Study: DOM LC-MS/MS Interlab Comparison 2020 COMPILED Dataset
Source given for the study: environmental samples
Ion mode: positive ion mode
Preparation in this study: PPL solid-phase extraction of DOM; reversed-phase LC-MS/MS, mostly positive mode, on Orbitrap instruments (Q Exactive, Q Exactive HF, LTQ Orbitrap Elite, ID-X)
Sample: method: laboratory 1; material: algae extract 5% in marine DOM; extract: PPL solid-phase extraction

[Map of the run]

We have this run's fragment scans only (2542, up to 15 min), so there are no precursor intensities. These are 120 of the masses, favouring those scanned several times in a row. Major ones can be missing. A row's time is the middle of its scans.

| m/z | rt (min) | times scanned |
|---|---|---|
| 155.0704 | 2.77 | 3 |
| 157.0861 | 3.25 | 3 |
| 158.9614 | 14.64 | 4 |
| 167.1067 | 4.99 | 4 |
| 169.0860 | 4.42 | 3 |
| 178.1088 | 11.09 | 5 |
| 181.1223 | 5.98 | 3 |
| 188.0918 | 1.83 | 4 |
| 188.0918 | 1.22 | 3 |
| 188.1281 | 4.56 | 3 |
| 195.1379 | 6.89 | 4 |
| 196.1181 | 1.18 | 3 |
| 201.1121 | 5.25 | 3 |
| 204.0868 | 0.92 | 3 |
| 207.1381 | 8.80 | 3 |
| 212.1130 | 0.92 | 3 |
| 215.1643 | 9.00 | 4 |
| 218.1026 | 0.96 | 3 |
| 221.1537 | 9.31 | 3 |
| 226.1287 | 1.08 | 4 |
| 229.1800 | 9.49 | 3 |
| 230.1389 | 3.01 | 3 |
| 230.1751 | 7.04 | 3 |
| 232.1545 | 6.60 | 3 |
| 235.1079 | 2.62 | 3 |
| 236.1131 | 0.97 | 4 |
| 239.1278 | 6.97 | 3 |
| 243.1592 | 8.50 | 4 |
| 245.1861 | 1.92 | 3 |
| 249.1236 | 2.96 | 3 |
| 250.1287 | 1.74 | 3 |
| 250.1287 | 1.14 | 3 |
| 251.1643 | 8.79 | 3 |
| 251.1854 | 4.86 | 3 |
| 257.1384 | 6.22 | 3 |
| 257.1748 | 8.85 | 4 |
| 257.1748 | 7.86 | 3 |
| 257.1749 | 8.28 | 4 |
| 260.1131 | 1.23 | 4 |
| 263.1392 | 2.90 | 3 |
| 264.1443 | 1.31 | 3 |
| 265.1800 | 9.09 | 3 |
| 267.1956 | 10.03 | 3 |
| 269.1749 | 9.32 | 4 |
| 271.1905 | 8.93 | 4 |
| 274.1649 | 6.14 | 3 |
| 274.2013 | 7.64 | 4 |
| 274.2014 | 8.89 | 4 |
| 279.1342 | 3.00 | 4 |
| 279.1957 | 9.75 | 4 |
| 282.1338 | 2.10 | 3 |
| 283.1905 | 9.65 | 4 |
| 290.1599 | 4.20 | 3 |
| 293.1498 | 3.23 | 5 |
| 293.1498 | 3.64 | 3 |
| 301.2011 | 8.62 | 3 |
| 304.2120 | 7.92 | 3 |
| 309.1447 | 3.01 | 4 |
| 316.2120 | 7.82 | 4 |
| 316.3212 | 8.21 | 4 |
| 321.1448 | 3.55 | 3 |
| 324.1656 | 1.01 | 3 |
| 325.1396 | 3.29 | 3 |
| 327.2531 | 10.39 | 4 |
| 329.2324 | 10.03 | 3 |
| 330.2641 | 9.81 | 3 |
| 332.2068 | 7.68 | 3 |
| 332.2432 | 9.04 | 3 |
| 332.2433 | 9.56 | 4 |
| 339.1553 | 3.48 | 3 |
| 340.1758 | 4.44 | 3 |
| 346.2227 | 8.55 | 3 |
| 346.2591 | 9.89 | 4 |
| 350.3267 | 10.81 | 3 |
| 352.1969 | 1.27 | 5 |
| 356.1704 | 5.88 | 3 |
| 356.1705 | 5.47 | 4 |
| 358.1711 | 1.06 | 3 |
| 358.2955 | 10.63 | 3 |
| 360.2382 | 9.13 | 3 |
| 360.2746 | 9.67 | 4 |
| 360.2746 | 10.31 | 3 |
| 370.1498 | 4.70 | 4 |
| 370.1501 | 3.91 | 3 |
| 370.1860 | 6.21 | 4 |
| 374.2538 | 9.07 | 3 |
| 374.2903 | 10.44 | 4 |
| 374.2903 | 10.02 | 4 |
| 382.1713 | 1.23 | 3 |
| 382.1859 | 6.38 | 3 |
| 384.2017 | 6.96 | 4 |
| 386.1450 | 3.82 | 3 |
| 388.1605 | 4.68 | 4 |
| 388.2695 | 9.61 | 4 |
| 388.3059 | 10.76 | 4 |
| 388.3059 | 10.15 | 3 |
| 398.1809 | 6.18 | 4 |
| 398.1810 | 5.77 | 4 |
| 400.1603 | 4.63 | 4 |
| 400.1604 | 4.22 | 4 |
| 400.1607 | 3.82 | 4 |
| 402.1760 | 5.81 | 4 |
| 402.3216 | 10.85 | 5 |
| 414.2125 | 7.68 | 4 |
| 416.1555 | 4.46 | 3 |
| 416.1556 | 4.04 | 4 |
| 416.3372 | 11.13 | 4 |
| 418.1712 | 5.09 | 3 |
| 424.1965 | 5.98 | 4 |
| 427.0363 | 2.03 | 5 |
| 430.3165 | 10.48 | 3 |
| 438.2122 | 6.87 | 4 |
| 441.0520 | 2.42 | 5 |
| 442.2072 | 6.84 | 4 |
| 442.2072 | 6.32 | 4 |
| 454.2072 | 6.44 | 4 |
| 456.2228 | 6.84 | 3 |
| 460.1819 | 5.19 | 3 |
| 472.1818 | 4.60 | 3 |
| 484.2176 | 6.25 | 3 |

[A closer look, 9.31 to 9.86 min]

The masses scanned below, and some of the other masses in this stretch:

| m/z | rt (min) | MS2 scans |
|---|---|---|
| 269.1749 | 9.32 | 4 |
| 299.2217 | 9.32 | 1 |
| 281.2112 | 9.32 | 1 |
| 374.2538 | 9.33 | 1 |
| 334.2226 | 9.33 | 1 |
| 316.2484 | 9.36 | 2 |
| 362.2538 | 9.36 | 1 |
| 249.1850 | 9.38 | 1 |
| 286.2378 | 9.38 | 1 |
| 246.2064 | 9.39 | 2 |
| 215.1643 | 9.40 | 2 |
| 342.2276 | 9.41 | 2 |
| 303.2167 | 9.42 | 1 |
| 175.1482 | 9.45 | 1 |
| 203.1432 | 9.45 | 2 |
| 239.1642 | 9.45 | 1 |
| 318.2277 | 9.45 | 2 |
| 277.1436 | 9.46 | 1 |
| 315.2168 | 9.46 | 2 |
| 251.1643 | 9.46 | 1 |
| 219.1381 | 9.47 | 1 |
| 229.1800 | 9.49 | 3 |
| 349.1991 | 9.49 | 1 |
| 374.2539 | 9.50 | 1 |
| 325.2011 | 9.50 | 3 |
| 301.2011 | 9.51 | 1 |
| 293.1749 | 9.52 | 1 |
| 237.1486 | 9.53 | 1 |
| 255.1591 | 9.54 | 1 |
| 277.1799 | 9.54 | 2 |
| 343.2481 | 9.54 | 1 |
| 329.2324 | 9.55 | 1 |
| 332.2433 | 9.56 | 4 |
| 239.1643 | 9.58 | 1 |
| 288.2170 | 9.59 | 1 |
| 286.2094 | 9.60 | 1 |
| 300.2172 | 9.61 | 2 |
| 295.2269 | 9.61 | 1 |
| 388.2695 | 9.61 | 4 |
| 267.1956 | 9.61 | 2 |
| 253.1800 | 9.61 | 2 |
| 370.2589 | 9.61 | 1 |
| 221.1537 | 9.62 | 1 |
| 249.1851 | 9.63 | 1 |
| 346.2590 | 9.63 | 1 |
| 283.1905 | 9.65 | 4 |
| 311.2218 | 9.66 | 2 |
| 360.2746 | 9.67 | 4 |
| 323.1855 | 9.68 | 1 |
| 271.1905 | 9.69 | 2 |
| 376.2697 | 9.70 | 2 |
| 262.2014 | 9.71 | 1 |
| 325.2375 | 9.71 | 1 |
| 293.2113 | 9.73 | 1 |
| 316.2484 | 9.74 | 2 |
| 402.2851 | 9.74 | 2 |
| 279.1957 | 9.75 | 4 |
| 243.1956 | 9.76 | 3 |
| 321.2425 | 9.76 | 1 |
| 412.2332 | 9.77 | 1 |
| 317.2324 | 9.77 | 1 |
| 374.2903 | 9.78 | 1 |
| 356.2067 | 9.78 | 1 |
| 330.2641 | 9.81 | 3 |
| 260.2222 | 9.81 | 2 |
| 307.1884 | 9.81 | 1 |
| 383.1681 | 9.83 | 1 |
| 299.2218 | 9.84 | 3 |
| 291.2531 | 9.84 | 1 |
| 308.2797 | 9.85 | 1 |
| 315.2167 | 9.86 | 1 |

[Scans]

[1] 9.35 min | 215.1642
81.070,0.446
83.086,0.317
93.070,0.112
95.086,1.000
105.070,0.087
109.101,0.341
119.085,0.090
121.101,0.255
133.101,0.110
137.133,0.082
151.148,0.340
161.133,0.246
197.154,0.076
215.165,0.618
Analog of 3-Hydroxydecanoic acid (CCCCCCCC(O)CC(=O)O); mass difference +26.0157, +C2H2. That gives C12H22O3 ([M+H]+). The formula is firmer than the structure.
Annotated peaks: 81.070 = C6H9+; 83.086 = C6H11+; 93.070 = C7H9+; 95.086 = C7H11+; 105.070 = C8H9+; 109.101 = C8H13+; 119.085 = C9H11+; 121.101 = C9H13+; 133.101 = C10H13+; 137.133 = C10H17+; 161.133 = C12H17+; 215.165 = C12H23O3+ (precursor)

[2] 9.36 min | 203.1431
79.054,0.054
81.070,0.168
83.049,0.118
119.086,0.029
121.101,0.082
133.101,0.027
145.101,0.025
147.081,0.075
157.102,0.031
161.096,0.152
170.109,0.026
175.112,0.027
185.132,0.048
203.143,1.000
Composition C14H19O+; not identified further.
Annotated peaks: 79.054 = C6H7+; 81.070 = C6H9+; 83.049 = C5H7O+; 119.086 = C9H11+; 121.101 = C9H13+; 133.101 = C10H13+; 145.101 = C11H13+; 147.081 = C10H11O+; 157.102 = C12H13+; 161.096 = C11H13O+; 170.109 = C13H14+•; 175.112 = C12H15O+; 185.132 = C14H17+; 203.143 = C14H19O+ (precursor)

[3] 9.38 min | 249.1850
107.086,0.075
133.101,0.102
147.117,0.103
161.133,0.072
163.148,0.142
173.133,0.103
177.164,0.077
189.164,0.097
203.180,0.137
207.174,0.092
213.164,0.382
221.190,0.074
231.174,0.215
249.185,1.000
Composition C16H25O2+; not identified further.
Annotated peaks: 107.086 = C8H11+; 133.101 = C10H13+; 147.117 = C11H15+; 161.133 = C12H17+; 163.148 = C12H19+; 173.133 = C13H17+; 177.164 = C13H21+; 189.164 = C14H21+; 203.180 = C15H23+; 207.174 = C14H23O+; 213.164 = C16H21+; 221.190 = C15H25O+; 231.174 = C16H23O+; 249.185 = C16H25O2+ (precursor)

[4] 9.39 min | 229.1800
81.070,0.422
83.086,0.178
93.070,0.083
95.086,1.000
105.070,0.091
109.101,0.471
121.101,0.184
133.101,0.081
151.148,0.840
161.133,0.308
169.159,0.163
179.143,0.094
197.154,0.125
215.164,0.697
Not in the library, but it fragments like FA 12:1;O offset by +14.0157 = +CH2. Likely C13H24O3, observed as [M+H]+. The link is tentative.
Annotated peaks: 81.070 = C6H9+; 83.086 = C6H11+; 93.070 = C7H9+; 95.086 = C7H11+; 105.070 = C8H9+; 109.101 = C8H13+; 121.101 = C9H13+; 133.101 = C10H13+; 151.148 = C11H19+; 161.133 = C12H17+; 169.159 = C11H21O+; 179.143 = C12H19O+; 197.154 = C12H21O2+

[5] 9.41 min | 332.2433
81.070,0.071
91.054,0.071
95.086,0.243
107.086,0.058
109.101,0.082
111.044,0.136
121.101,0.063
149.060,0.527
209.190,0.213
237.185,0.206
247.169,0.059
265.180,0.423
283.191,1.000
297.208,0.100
Ion C17H34NO5+, likely [M+NH4]+ of C17H30O5; structure open.
Annotated peaks: 81.070 = C6H9+; 91.054 = C7H7+; 95.086 = C7H11+; 107.086 = C8H11+; 109.101 = C8H13+; 111.044 = C6H7O2+; 121.101 = C9H13+; 149.060 = C9H9O2+; 209.190 = C14H25O+; 237.185 = C15H25O2+; 247.169 = C16H23O2+; 265.180 = C16H25O3+; 283.191 = C16H27O4+

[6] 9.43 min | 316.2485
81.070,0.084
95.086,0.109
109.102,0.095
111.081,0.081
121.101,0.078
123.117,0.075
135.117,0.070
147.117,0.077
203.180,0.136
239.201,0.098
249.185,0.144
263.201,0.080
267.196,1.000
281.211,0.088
Composition C17H34NO4+; not identified further.
Annotated peaks: 81.070 = C6H9+; 95.086 = C7H11+; 109.102 = C8H13+; 111.081 = C7H11O+; 121.101 = C9H13+; 123.117 = C9H15+; 135.117 = C10H15+; 147.117 = C11H15+; 203.180 = C15H23+; 239.201 = C15H27O2+; 249.185 = C16H25O2+; 263.201 = C17H27O2+; 267.196 = C16H27O3+; 281.211 = C17H29O3+

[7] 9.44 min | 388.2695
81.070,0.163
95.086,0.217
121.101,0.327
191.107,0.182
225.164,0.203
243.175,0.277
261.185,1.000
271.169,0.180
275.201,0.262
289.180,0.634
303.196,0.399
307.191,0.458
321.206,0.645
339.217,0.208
Composition C20H38NO6+; not identified further.
Annotated peaks: 81.070 = C6H9+; 95.086 = C7H11+; 121.101 = C9H13+; 191.107 = C12H15O2+; 225.164 = C17H21+; 243.175 = C17H23O+; 261.185 = C17H25O2+; 271.169 = C18H23O2+; 275.201 = C18H27O2+; 289.180 = C18H25O3+; 303.196 = C19H27O3+; 307.191 = C18H27O4+; 321.206 = C19H29O4+; 339.217 = C19H31O5+

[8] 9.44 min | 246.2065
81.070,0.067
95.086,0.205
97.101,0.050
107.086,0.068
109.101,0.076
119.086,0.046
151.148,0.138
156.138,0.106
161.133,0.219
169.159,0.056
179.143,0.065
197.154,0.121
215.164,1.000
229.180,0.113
Composition C13H28NO3+; not identified further.
Annotated peaks: 81.070 = C6H9+; 95.086 = C7H11+; 97.101 = C7H13+; 107.086 = C8H11+; 109.101 = C8H13+; 119.086 = C9H11+; 151.148 = C11H19+; 156.138 = C9H18NO+; 161.133 = C12H17+; 169.159 = C11H21O+; 179.143 = C12H19O+; 197.154 = C12H21O2+; 215.164 = C12H23O3+; 229.180 = C13H25O3+

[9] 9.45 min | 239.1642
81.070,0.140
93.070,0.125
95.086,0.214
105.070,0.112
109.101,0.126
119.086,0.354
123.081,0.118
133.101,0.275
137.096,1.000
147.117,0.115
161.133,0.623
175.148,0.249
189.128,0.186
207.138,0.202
Composition C14H23O3+; not identified further.
Annotated peaks: 81.070 = C6H9+; 93.070 = C7H9+; 95.086 = C7H11+; 105.070 = C8H9+; 109.101 = C8H13+; 119.086 = C9H11+; 123.081 = C8H11O+; 133.101 = C10H13+; 137.096 = C9H13O+; 147.117 = C11H15+; 161.133 = C12H17+; 175.148 = C13H19+; 189.128 = C13H17O+; 207.138 = C13H19O2+

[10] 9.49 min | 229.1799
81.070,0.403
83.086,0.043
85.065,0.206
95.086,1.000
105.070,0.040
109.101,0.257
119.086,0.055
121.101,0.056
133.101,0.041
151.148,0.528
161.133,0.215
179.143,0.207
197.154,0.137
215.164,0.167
Ion C13H25O3+, likely [M+H]+ of C13H24O3; structure open.
Annotated peaks: 81.070 = C6H9+; 83.086 = C6H11+; 85.065 = C5H9O+; 95.086 = C7H11+; 109.101 = C8H13+; 119.086 = C9H11+; 121.101 = C9H13+; 133.101 = C10H13+; 151.148 = C11H19+; 161.133 = C12H17+; 179.143 = C12H19O+; 197.154 = C12H21O2+; 215.164 = C12H23O3+

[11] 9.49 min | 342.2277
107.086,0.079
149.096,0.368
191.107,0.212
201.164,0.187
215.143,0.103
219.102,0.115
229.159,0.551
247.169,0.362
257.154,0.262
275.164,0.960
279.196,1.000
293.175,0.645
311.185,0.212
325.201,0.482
Ion C18H32NO5+, likely [M+NH4]+ of C18H28O5; structure open.
Annotated peaks: 107.086 = C8H11+; 149.096 = C10H13O+; 201.164 = C15H21+; 215.143 = C15H19O+; 229.159 = C16H21O+; 247.169 = C16H23O2+; 257.154 = C17H21O2+; 275.164 = C17H23O3+; 279.196 = C17H27O3+; 293.175 = C17H25O4+; 311.185 = C17H27O5+; 325.201 = C18H29O5+

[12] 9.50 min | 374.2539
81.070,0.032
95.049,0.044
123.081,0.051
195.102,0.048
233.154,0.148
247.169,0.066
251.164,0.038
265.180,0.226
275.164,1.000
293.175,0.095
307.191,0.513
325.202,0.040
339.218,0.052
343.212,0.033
Ion C19H36NO6+, likely [M+NH4]+ of C19H32O6; structure open.
Annotated peaks: 95.049 = C6H7O+; 123.081 = C8H11O+; 195.102 = C11H15O3+; 247.169 = C16H23O2+; 265.180 = C16H25O3+; 275.164 = C17H23O3+; 293.175 = C17H25O4+; 307.191 = C18H27O4+

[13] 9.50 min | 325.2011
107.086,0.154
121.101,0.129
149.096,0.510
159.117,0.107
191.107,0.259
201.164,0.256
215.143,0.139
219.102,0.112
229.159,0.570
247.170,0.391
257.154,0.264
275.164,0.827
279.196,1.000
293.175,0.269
Comes out with scan 11, and the two masses fit one molecule, C18H28O5, as [M+NH4]+ there and [M+H]+ here. That would make the ion C18H29O5+.
Annotated peaks: 107.086 = C8H11+; 121.101 = C9H13+; 149.096 = C10H13O+; 159.117 = C12H15+; 191.107 = C12H15O2+; 201.164 = C15H21+; 215.143 = C15H19O+; 229.159 = C16H21O+; 247.170 = C16H23O2+; 257.154 = C17H21O2+; 275.164 = C17H23O3+; 279.196 = C17H27O3+; 293.175 = C17H25O4+

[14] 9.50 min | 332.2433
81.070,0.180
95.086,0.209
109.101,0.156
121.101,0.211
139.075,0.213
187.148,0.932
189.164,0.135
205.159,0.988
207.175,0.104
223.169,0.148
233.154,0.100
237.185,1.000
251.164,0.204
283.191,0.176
Composition C17H34NO5+; not identified further.
Annotated peaks: 81.070 = C6H9+; 95.086 = C7H11+; 109.101 = C8H13+; 121.101 = C9H13+; 139.075 = C8H11O2+; 187.148 = C14H19+; 189.164 = C14H21+; 205.159 = C14H21O+; 207.175 = C14H23O+; 223.169 = C14H23O2+; 233.154 = C15H21O2+; 237.185 = C15H25O2+; 251.164 = C15H23O3+; 283.191 = C16H27O4+

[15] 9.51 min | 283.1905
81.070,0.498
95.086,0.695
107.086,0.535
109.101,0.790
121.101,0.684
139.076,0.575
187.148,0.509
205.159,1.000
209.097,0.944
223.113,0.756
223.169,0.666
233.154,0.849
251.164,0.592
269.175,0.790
Composition C16H27O4+; not identified further.
Annotated peaks: 81.070 = C6H9+; 95.086 = C7H11+; 107.086 = C8H11+; 109.101 = C8H13+; 121.101 = C9H13+; 139.076 = C8H11O2+; 187.148 = C14H19+; 205.159 = C14H21O+; 223.169 = C14H23O2+; 233.154 = C15H21O2+; 251.164 = C15H23O3+; 269.175 = C15H25O4+

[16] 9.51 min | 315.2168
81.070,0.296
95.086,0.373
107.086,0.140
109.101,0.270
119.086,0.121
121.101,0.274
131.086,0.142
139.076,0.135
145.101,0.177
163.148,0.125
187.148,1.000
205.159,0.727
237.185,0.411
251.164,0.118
Ion C17H31O5+, likely [M+H]+ of C17H30O5; structure open.
Annotated peaks: 81.070 = C6H9+; 95.086 = C7H11+; 107.086 = C8H11+; 109.101 = C8H13+; 119.086 = C9H11+; 121.101 = C9H13+; 131.086 = C10H11+; 139.076 = C8H11O2+; 145.101 = C11H13+; 163.148 = C12H19+; 187.148 = C14H19+; 205.159 = C14H21O+; 237.185 = C15H25O2+; 251.164 = C15H23O3+

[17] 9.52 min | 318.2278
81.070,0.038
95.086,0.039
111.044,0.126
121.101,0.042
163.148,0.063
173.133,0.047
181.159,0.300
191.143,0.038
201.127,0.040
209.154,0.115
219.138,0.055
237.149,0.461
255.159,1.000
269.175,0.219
Composition C16H32NO5+; not identified further.
Annotated peaks: 111.044 = C6H7O2+; 121.101 = C9H13+; 163.148 = C12H19+; 173.133 = C13H17+; 181.159 = C12H21O+; 209.154 = C13H21O2+; 219.138 = C14H19O2+; 237.149 = C14H21O3+; 255.159 = C14H23O4+; 269.175 = C15H25O4+

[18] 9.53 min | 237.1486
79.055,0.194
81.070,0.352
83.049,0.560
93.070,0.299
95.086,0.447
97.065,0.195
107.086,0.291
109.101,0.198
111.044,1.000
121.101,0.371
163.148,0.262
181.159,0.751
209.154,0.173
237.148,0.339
Composition C14H21O3+; not identified further.
Annotated peaks: 79.055 = C6H7+; 81.070 = C6H9+; 83.049 = C5H7O+; 93.070 = C7H9+; 95.086 = C7H11+; 97.065 = C6H9O+; 107.086 = C8H11+; 109.101 = C8H13+; 111.044 = C6H7O2+; 121.101 = C9H13+; 163.148 = C12H19+; 181.159 = C12H21O+; 209.154 = C13H21O2+; 237.148 = C14H21O3+ (precursor)

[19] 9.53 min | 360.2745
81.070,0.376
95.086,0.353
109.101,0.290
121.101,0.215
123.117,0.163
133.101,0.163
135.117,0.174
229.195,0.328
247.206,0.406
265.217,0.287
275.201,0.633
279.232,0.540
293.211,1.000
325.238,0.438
Composition C19H38NO5+; not identified further.
Annotated peaks: 81.070 = C6H9+; 95.086 = C7H11+; 109.101 = C8H13+; 121.101 = C9H13+; 123.117 = C9H15+; 133.101 = C10H13+; 135.117 = C10H15+; 229.195 = C17H25+; 247.206 = C17H27O+; 265.217 = C17H29O2+; 275.201 = C18H27O2+; 279.232 = C18H31O2+; 293.211 = C18H29O3+; 325.238 = C19H33O4+

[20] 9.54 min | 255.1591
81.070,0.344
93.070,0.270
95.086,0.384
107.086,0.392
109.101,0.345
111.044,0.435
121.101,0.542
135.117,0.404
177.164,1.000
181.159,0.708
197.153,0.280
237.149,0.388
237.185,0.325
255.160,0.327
Composition C14H23O4+; not identified further.
Annotated peaks: 81.070 = C6H9+; 93.070 = C7H9+; 95.086 = C7H11+; 107.086 = C8H11+; 109.101 = C8H13+; 111.044 = C6H7O2+; 121.101 = C9H13+; 135.117 = C10H15+; 177.164 = C13H21+; 181.159 = C12H21O+; 197.153 = C12H21O2+; 237.149 = C14H21O3+; 255.160 = C14H23O4+ (precursor)

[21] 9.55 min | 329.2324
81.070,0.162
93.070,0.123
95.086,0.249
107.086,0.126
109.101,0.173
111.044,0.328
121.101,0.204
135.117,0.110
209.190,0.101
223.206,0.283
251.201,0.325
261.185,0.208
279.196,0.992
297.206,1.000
Ion C18H33O5+, likely [M+H]+ of C18H32O5; structure open.
Annotated peaks: 81.070 = C6H9+; 93.070 = C7H9+; 95.086 = C7H11+; 107.086 = C8H11+; 109.101 = C8H13+; 111.044 = C6H7O2+; 121.101 = C9H13+; 135.117 = C10H15+; 209.190 = C14H25O+; 223.206 = C15H27O+; 251.201 = C16H27O2+; 261.185 = C17H25O2+; 279.196 = C17H27O3+; 297.206 = C17H29O4+

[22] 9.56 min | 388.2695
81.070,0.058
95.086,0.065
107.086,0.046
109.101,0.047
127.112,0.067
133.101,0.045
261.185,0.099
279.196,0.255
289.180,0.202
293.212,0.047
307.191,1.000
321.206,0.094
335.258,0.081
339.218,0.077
Ion C20H38NO6+, likely [M+NH4]+ of C20H34O6; structure open.
Annotated peaks: 81.070 = C6H9+; 95.086 = C7H11+; 107.086 = C8H11+; 109.101 = C8H13+; 127.112 = C8H15O+; 133.101 = C10H13+; 261.185 = C17H25O2+; 279.196 = C17H27O3+; 289.180 = C18H25O3+; 293.212 = C18H29O3+; 307.191 = C18H27O4+; 321.206 = C19H29O4+

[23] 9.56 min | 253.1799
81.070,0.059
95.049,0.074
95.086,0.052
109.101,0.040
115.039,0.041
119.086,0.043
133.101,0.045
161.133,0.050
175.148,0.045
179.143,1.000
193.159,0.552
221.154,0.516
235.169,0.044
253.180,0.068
Composition C15H25O3+; not identified further.
Annotated peaks: 81.070 = C6H9+; 95.049 = C6H7O+; 95.086 = C7H11+; 115.039 = C5H7O3+; 119.086 = C9H11+; 133.101 = C10H13+; 161.133 = C12H17+; 175.148 = C13H19+; 179.143 = C12H19O+; 193.159 = C13H21O+; 221.154 = C14H21O2+; 235.169 = C15H23O2+; 253.180 = C15H25O3+ (precursor)

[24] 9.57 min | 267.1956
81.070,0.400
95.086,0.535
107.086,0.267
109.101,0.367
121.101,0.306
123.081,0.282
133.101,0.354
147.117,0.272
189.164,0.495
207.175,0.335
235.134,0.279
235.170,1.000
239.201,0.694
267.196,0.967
Composition C16H27O3+; not identified further.
Annotated peaks: 81.070 = C6H9+; 95.086 = C7H11+; 107.086 = C8H11+; 109.101 = C8H13+; 121.101 = C9H13+; 123.081 = C8H11O+; 133.101 = C10H13+; 147.117 = C11H15+; 189.164 = C14H21+; 207.175 = C14H23O+; 235.170 = C15H23O2+; 239.201 = C15H27O2+; 267.196 = C16H27O3+ (precursor)

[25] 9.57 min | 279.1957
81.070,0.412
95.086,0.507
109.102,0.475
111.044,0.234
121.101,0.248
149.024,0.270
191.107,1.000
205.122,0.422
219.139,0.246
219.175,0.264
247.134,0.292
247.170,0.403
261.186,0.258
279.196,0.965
Composition C17H27O3+; not identified further.
Annotated peaks: 81.070 = C6H9+; 95.086 = C7H11+; 109.102 = C8H13+; 111.044 = C6H7O2+; 121.101 = C9H13+; 191.107 = C12H15O2+; 205.122 = C13H17O2+; 219.175 = C15H23O+; 247.170 = C16H23O2+; 261.186 = C17H25O2+; 279.196 = C17H27O3+ (precursor)

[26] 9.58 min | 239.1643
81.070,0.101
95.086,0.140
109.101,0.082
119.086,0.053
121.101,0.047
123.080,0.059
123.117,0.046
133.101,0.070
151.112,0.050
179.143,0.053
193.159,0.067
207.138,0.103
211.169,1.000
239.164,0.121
Composition C14H23O3+; not identified further.
Annotated peaks: 81.070 = C6H9+; 95.086 = C7H11+; 109.101 = C8H13+; 119.086 = C9H11+; 121.101 = C9H13+; 123.080 = C8H11O+; 123.117 = C9H15+; 133.101 = C10H13+; 151.112 = C10H15O+; 179.143 = C12H19O+; 193.159 = C13H21O+; 207.138 = C13H19O2+; 211.169 = C13H23O2+; 239.164 = C14H23O3+ (precursor)

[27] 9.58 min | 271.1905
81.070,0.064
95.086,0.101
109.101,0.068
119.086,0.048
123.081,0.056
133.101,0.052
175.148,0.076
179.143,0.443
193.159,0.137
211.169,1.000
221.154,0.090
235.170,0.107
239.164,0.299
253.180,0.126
Ion C15H27O4+, likely [M+H]+ of C15H26O4; structure open.
Annotated peaks: 81.070 = C6H9+; 95.086 = C7H11+; 109.101 = C8H13+; 119.086 = C9H11+; 123.081 = C8H11O+; 133.101 = C10H13+; 175.148 = C13H19+; 179.143 = C12H19O+; 193.159 = C13H21O+; 211.169 = C13H23O2+; 221.154 = C14H21O2+; 235.170 = C15H23O2+; 239.164 = C14H23O3+; 253.180 = C15H25O3+

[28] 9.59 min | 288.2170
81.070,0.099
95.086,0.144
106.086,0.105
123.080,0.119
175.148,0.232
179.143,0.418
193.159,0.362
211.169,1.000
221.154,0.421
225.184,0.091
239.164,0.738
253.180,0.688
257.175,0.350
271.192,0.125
Composition C15H30NO4+; not identified further.
Annotated peaks: 81.070 = C6H9+; 95.086 = C7H11+; 123.080 = C8H11O+; 175.148 = C13H19+; 179.143 = C12H19O+; 193.159 = C13H21O+; 211.169 = C13H23O2+; 221.154 = C14H21O2+; 225.184 = C14H25O2+; 239.164 = C14H23O3+; 253.180 = C15H25O3+; 257.175 = C14H25O4+

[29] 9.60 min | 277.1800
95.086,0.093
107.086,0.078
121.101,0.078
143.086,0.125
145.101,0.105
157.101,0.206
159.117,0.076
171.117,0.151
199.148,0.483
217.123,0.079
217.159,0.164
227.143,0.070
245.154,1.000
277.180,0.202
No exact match. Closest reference: 12,15-dihydroxy-7-methyl-8-oxabicyclo[11.3.0]hexadeca-2,10-dien-9-one, CC1CCCC=CC2CC(O)CC2C(O)C=CC(=O)O1 ([M+H-H2O]+ 263.1642), shifted by +14.0157 (+CH2). That gives C17H25O3+. Likely change: one more CH2 (methylated form or homolog). The link is tentative.
Annotated peaks: 95.086 = C7H11+; 107.086 = C8H11+; 121.101 = C9H13+; 143.086 = C11H11+; 145.101 = C11H13+; 157.101 = C12H13+; 159.117 = C12H15+; 171.117 = C13H15+; 199.148 = C15H19+; 217.159 = C15H21O+; 227.143 = C16H19O+; 245.154 = C16H21O2+; 277.180 = C17H25O3+ (precursor)

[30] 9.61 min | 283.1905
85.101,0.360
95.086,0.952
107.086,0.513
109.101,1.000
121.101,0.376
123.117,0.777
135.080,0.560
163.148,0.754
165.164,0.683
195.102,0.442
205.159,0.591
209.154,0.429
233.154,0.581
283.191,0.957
Composition C16H27O4+; not identified further.
Annotated peaks: 85.101 = C6H13+; 95.086 = C7H11+; 107.086 = C8H11+; 109.101 = C8H13+; 121.101 = C9H13+; 123.117 = C9H15+; 135.080 = C9H11O+; 163.148 = C12H19+; 165.164 = C12H21+; 195.102 = C11H15O3+; 205.159 = C14H21O+; 209.154 = C13H21O2+; 233.154 = C15H21O2+; 283.191 = C16H27O4+ (precursor)

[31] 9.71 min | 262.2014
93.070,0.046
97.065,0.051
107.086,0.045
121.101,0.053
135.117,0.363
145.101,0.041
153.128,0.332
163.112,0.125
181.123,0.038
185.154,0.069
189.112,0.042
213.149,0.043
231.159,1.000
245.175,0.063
Tentatively Dimethyl undecanedioate, COC(=O)CCCCCCCCCC(=O)OC (C13H24O4, [M+NH4]+).
Possible structures for C13H24O4 [M+NH4]+ (probability): Dimethyl undecanedioate, COC(=O)CCCCCCCCCC(=O)OC (0.52); Brassylic acid, O=C(O)CCCCCCCCCCCC(=O)O (0.03); 12-methoxy-12-oxododecanoic acid, COC(=O)CCCCCCCCCCC(=O)O (0.03); something else (0.42)
Annotated peaks: 93.070 = C7H9+; 97.065 = C6H9O+; 107.086 = C8H11+; 121.101 = C9H13+; 135.117 = C10H15+; 145.101 = C11H13+; 153.128 = C10H17O+; 163.112 = C11H15O+; 185.154 = C11H21O2+; 189.112 = C9H17O4+; 213.149 = C12H21O3+; 231.159 = C12H23O4+; 245.175 = C13H25O4+

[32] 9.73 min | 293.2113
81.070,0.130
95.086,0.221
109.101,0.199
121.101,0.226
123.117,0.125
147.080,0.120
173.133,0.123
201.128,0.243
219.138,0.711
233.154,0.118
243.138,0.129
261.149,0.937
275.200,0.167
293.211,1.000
Composition C18H29O3+; not identified further.
Annotated peaks: 81.070 = C6H9+; 95.086 = C7H11+; 109.101 = C8H13+; 121.101 = C9H13+; 123.117 = C9H15+; 147.080 = C10H11O+; 173.133 = C13H17+; 219.138 = C14H19O2+; 233.154 = C15H21O2+; 275.200 = C18H27O2+; 293.211 = C18H29O3+ (precursor)

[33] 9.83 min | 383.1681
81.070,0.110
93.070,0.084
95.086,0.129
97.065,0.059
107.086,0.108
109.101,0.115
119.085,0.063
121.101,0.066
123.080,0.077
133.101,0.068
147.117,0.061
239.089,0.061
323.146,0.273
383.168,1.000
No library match. No confident formula. Fragments with one fitting formula: 147.117 C11H15+, 133.101 C10H13+, 123.080 C8H11O+, 121.101 C9H13+, 119.085 C9H11+, 109.101 C8H13+, 107.086 C8H11+, 97.065 C6H9O+, 95.086 C7H11+, 93.070 C7H9+, 81.070 C6H9+.

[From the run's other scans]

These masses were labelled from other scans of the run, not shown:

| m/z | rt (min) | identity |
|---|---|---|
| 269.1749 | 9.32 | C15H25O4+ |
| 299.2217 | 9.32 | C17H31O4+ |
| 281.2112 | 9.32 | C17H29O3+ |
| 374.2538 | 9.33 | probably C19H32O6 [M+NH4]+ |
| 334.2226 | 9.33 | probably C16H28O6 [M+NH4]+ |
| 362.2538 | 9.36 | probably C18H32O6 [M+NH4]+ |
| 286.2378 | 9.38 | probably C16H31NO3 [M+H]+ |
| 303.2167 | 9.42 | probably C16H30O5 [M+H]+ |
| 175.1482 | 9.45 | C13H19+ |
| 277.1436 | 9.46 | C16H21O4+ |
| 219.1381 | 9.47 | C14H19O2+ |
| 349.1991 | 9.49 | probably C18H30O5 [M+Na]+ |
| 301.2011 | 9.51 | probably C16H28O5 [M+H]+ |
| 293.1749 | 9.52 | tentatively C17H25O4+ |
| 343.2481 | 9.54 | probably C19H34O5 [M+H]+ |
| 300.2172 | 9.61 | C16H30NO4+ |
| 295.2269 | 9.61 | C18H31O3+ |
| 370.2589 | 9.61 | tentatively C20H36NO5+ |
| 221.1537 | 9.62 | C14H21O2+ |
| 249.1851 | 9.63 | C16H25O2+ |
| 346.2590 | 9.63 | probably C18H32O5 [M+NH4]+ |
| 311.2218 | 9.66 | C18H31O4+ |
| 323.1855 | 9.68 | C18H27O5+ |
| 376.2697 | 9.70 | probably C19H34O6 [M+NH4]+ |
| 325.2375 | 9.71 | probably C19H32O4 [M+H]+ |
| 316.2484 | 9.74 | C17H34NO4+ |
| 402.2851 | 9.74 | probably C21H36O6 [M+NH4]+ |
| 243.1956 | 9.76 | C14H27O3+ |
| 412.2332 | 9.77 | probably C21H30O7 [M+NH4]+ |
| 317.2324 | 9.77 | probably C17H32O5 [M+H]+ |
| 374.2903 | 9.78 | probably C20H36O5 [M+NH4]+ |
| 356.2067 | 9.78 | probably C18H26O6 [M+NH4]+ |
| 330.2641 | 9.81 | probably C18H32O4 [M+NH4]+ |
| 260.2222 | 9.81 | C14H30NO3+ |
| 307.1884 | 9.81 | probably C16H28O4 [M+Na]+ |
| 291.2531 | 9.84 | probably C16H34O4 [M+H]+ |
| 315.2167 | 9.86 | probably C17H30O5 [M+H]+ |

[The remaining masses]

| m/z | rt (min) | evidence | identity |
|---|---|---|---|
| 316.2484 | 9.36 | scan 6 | C17H34NO4+ |
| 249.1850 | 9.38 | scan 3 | C16H25O2+ |
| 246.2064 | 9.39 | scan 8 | C13H28NO3+ |
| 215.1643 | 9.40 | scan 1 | probably C12H22O3 [M+H]+ |
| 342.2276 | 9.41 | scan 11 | probably C18H28O5 [M+NH4]+ |
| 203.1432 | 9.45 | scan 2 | C14H19O+ |
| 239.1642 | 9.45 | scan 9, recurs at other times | C14H23O3+ (perhaps background, or a peak's tail) |
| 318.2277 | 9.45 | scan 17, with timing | probably [M+NH4]+ of the molecule that gives 301.2011 (C16H28O5) |
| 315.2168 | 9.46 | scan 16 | probably C17H30O5 [M+H]+ |
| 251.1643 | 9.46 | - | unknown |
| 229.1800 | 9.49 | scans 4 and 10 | probably C13H24O3 [M+H]+ |
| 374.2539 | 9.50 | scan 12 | probably C19H32O6 [M+NH4]+ |
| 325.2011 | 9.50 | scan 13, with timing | probably [M+H]+ of the molecule that gives 342.2276 (C18H28O5) |
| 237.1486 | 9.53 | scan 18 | C14H21O3+ |
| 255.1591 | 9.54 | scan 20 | C14H23O4+ |
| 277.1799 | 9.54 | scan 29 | C17H25O3+ |
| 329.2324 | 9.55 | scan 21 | probably C18H32O5 [M+H]+ |
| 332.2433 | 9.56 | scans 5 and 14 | probably C17H30O5 [M+NH4]+ |
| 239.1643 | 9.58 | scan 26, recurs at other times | C14H23O3+ (perhaps background, or a peak's tail) |
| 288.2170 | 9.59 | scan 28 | C15H30NO4+ |
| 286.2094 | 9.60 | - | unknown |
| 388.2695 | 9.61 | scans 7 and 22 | probably C20H34O6 [M+NH4]+ |
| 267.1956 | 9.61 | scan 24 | C16H27O3+ |
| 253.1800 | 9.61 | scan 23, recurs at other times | C15H25O3+ (perhaps background, or a peak's tail) |
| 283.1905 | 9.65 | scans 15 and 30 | C16H27O4+ |
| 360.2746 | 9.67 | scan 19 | C19H38NO5+ |
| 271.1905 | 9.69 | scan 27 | probably C15H26O4 [M+H]+ |
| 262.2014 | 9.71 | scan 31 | tentatively Dimethyl undecanedioate, C13H24O4 [M+NH4]+, usually a lab contaminant |
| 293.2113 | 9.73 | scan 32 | C18H29O3+ |
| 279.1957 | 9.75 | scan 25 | C17H27O3+ |
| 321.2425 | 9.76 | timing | probably [M+H-2H2O]+ of the molecule that gives 374.2903 (C20H36O5) |
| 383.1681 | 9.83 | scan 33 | unknown |
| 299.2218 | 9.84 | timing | probably [M+H-H2O]+ of the molecule that gives 317.2324 (C17H32O5) |
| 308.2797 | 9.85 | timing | probably [M+NH4]+ of the molecule that gives 291.2531 (C16H34O4) |

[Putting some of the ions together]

- At 9.41 min, 2 masses probably come from one molecule, C18H28O5: 342.2276 [M+NH4]+ and 325.2011 [M+H]+.
- At 9.51 min, 2 masses probably come from one molecule, C16H28O5: 301.2011 [M+H]+ and 318.2277 [M+NH4]+.
- At 9.77 min, 2 masses probably come from one molecule, C17H32O5: 317.2324 [M+H]+ and 299.2218 [M+H-H2O]+.
- At 9.78 min, 2 masses probably come from one molecule, C20H36O5: 374.2903 [M+NH4]+ and 321.2425 [M+H-2H2O]+.
- At 9.84 min, 2 masses probably come from one molecule, C16H34O4: 291.2531 [M+H]+ and 308.2797 [M+NH4]+.